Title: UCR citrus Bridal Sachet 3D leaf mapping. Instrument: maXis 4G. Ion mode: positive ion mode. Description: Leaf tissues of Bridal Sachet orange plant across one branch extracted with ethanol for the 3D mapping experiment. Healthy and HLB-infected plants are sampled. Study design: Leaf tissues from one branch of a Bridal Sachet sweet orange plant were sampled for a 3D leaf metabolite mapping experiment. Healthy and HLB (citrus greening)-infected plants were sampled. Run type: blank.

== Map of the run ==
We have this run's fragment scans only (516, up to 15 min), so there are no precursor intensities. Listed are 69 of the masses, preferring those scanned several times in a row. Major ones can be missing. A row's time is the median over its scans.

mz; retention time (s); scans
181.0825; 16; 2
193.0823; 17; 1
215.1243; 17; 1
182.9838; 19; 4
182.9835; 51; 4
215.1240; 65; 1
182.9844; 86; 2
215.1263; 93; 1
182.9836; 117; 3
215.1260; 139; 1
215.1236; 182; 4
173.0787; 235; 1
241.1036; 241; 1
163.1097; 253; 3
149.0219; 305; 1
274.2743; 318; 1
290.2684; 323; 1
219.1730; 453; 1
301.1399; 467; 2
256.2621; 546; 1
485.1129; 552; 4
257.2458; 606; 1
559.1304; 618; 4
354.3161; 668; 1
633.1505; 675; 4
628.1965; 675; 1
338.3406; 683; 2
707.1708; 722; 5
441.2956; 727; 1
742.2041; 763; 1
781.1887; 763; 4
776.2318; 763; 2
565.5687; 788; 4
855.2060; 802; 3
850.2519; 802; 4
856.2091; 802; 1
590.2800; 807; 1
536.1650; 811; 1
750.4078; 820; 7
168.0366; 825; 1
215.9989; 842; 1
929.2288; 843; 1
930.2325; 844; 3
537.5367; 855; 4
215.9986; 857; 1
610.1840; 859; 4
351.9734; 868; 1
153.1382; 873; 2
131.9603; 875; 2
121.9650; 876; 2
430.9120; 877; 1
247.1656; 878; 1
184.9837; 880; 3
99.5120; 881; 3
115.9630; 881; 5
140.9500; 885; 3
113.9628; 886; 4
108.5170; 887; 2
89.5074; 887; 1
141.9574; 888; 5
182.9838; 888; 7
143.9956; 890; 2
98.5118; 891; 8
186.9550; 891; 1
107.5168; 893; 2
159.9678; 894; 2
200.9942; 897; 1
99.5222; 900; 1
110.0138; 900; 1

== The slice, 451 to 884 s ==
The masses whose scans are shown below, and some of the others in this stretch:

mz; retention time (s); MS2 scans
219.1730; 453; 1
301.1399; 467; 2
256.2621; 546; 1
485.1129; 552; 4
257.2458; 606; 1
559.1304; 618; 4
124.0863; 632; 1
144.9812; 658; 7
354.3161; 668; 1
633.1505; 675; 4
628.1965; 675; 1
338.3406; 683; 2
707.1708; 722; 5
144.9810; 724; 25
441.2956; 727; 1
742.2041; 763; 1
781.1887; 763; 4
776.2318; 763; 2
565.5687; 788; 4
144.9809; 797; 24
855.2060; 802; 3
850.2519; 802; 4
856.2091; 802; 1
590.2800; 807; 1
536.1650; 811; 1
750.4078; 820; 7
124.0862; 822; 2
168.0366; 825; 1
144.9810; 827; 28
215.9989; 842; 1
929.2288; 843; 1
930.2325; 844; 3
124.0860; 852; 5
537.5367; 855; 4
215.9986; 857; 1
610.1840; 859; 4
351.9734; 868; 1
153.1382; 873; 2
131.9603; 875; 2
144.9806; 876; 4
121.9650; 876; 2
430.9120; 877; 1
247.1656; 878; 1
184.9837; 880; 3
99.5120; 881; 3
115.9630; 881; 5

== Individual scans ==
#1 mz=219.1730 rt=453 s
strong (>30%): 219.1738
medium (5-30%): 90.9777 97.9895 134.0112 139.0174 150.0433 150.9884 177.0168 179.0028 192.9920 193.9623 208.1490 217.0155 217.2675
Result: Ion formula probably C15H23O+. This scan alone may not settle the call.

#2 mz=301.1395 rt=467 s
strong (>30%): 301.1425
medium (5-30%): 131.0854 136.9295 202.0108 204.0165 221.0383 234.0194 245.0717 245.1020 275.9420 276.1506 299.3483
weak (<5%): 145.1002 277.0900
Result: Ion formula probably C16H22NaO4+. This scan alone may not settle the call.

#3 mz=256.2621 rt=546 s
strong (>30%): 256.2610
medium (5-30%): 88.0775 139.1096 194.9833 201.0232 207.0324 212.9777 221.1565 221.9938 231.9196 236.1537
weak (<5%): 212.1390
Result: Ion formula probably C16H34NO+. This scan alone may not settle the call.

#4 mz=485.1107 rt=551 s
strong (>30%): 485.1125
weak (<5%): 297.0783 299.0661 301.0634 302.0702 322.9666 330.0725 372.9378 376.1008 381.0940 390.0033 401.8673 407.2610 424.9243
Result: Ion formula probably C23H21F3N2NaO3S+. Another ion of the same compound would help confirm this. (p = 0.78).
Assigned peaks: 376.1008: C22H18NO3S+; 485.1125: C23H21F3N2NaO3S+ precursor

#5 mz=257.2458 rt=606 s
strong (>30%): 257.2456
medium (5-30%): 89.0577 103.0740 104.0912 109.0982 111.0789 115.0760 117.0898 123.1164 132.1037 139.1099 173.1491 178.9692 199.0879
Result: The ion is C16H33O2+. This scan alone may not settle the call.

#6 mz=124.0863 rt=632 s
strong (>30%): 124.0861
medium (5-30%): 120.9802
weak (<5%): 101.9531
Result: The ion is C6H10N3+. This scan alone may not settle the call.

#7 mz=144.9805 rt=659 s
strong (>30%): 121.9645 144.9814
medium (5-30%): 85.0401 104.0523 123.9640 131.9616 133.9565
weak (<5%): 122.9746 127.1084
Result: Ion formula probably C2H7ClO3P+. This scan alone may not settle the call. Much of the strong signal is not assigned to this ion.

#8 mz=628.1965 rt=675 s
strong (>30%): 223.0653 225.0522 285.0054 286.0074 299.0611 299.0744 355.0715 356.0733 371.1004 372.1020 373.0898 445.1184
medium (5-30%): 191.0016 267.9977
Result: Reads as siloxane background ion. This scan alone may not settle the call. (p = 0.93)

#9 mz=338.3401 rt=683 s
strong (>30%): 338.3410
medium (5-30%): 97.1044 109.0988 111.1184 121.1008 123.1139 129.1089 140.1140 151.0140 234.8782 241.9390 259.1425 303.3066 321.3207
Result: Ion formula probably C22H44NO+.

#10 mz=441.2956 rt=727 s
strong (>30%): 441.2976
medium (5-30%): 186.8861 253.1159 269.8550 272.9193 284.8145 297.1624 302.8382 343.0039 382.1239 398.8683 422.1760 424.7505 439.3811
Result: The ion is C26H42NaO4+. Another ion of the same compound would help confirm this.

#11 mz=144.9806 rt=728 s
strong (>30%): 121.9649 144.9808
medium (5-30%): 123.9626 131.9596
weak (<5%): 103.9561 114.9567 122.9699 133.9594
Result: Reads as inorganic or metal-containing ion. (p = 0.80)

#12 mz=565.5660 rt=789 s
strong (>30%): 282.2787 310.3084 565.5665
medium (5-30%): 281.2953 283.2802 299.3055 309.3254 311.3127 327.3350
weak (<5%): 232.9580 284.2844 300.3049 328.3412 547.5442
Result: [M+H]+ of C36H72N2O2; probably N-[2-(hexadecanoylamino)ethyl]octadecanamide, CCCCCCCCCCCCCCCCCC(=O)NCCNC(=O)CCCCCCCCCCCCCCC or a near isomer. (p = 0.73).
Assigned peaks: 281.2953: C18H37N2+; 282.2787: C18H36NO+; 299.3055: C18H39N2O+; 309.3254: C20H41N2+; 310.3084: C20H40NO+; 327.3350: C20H43N2O+; 565.5665: C36H73N2O2+ precursor

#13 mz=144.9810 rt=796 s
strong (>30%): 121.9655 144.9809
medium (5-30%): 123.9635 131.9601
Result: Reads as inorganic or metal-containing ion. (p = 0.80)

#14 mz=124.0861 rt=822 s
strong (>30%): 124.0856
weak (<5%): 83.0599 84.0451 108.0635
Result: The ion is C6H10N3+. This scan alone may not settle the call.

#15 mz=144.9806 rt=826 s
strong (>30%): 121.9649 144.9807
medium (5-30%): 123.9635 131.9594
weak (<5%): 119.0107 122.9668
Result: Reads as inorganic or metal-containing ion. (p = 0.80)

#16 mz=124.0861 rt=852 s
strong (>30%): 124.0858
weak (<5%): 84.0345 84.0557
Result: Likely formula C6H9N3 ([M+H]+, ion C6H10N3+). This scan alone may not settle the call. (p = 0.84).
Ranked candidates for C6H9N3 [M+H]+: 2-amino-4,6-dimethylpyrimidine, Cc1cc(C)nc(N)n1 (0.38); 2,5-dimethylpyrimidin-4-amine, Cc1ncc(C)c(N)n1 (0.03); 2,4,6-trimethyl-1,3,5-triazine, Cc1nc(C)nc(C)n1 (0.03); not listed (0.56)
Assigned peaks: 84.0557: C3H6N3+ (C3H4 lost); 124.0858: C6H10N3+ precursor

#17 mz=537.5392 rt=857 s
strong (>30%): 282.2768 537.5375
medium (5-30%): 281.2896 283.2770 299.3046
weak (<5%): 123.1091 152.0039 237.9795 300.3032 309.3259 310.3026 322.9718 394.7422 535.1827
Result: Tentatively N-[2-(hexadecanoylamino)ethyl]hexadecanamide, CCCCCCCCCCCCCCCC(=O)NCCNC(=O)CCCCCCCCCCCCCCC or a related isomer (C34H68N2O2, [M+H]+). (p = 0.59). Class: Fatty Acyls. This scan alone may not settle the call.
Assigned peaks: 282.2768: C18H36NO+; 299.3046: C18H39N2O+; 309.3259: C20H41N2+; 537.5375: C34H69N2O2+ precursor

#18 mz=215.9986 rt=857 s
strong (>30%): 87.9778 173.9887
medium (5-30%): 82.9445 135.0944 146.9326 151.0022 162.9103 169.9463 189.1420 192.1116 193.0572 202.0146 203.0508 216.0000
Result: Reads as inorganic or metal-containing ion. This scan alone may not settle the call. (p = 0.78)

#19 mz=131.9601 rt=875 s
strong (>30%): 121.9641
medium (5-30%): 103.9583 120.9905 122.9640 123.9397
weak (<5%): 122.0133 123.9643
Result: Reads as inorganic or metal-containing ion. This scan alone may not settle the call. (p = 0.62)

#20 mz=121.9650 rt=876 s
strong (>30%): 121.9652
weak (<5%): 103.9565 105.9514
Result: Reads as inorganic or metal-containing ion. This scan alone may not settle the call. (p = 0.77)

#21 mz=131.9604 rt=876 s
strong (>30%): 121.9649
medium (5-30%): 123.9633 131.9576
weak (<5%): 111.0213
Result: Reads as inorganic or metal-containing ion. This scan alone may not settle the call. (p = 0.77)

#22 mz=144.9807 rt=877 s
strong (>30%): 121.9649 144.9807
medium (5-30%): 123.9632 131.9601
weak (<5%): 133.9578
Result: Reads as inorganic or metal-containing ion. This scan alone may not settle the call. (p = 0.78)

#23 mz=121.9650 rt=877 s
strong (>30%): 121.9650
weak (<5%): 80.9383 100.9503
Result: Reads as inorganic or metal-containing ion. This scan alone may not settle the call. (p = 0.76)

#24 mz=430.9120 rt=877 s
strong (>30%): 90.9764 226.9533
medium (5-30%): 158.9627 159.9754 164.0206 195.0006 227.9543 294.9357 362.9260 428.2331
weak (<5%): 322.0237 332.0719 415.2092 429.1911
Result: Reads as salt cluster ion. (p = 0.80)

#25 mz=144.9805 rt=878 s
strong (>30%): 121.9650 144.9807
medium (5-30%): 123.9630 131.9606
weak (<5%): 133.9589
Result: Reads as inorganic or metal-containing ion. This scan alone may not settle the call. (p = 0.75)

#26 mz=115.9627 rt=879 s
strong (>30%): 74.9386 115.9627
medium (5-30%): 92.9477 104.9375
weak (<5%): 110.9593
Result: Reads as inorganic or metal-containing ion. This scan alone may not settle the call. (p = 0.75)

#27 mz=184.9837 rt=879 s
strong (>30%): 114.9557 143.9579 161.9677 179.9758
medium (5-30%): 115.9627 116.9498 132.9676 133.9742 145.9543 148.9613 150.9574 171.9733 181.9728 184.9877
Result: Reads as inorganic or metal-containing ion. (p = 0.80)

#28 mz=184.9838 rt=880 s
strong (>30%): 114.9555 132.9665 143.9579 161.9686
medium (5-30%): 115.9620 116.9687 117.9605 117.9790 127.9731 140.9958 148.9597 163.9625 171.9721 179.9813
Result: Reads as inorganic or metal-containing ion. (p = 0.80)

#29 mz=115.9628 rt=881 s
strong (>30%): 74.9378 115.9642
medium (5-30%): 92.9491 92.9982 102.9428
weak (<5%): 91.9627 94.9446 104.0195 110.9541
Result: Reads as inorganic or metal-containing ion. This scan alone may not settle the call. (p = 0.77)

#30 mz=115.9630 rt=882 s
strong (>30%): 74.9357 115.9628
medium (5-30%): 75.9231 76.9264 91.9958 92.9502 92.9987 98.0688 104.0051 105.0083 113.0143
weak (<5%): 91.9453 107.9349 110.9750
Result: Reads as inorganic or metal-containing ion. This scan alone may not settle the call. (p = 0.78)

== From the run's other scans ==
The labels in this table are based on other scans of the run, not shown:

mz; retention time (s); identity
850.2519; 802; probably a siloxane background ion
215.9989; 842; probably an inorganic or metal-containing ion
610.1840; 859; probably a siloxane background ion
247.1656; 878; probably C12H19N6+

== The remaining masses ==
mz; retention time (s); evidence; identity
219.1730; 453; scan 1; tentatively C15H23O+
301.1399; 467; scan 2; tentatively C16H22NaO4+
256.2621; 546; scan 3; tentatively C16H34NO+
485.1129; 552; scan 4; tentatively C23H21F3N2NaO3S+
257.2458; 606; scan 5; probably C16H33O2+
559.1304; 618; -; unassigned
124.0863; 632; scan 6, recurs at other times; probably C6H10N3+ (perhaps background, or a peak's tail)
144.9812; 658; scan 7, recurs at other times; tentatively C2H7ClO3P+ (the spectrum may be mixed) (perhaps background, or a peak's tail)
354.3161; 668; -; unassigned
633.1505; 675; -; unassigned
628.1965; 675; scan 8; probably a siloxane background ion
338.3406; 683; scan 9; tentatively C22H44NO+
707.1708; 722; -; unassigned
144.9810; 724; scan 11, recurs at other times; probably an inorganic or metal-containing ion (perhaps background, or a peak's tail)
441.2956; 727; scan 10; probably C26H42NaO4+
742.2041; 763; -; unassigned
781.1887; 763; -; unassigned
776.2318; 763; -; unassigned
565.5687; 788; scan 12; likely N-[2-(hexadecanoylamino)ethyl]octadecanamide or an isomer, C36H72N2O2 [M+H]+, usually a lab contaminant
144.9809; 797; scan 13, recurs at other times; probably an inorganic or metal-containing ion (perhaps background, or a peak's tail)
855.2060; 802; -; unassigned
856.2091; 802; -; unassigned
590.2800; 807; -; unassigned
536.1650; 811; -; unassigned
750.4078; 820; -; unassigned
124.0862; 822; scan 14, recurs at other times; probably C6H10N3+ (perhaps background, or a peak's tail)
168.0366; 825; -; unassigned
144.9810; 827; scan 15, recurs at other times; probably an inorganic or metal-containing ion (perhaps background, or a peak's tail)
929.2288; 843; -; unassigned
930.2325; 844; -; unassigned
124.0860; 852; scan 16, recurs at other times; probably C6H9N3 [M+H]+ (perhaps background, or a peak's tail)
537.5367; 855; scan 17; tentatively N-[2-(hexadecanoylamino)ethyl]hexadecanamide or an isomer, C34H68N2O2 [M+H]+, usually a lab contaminant
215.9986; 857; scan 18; probably an inorganic or metal-containing ion
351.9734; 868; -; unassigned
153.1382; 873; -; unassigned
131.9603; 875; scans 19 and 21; probably an inorganic or metal-containing ion
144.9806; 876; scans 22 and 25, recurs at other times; probably an inorganic or metal-containing ion (perhaps background, or a peak's tail)
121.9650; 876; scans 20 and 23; probably an inorganic or metal-containing ion
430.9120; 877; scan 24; probably a salt cluster ion
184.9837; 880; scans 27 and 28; probably an inorganic or metal-containing ion
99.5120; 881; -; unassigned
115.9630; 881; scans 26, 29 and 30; probably an inorganic or metal-containing ion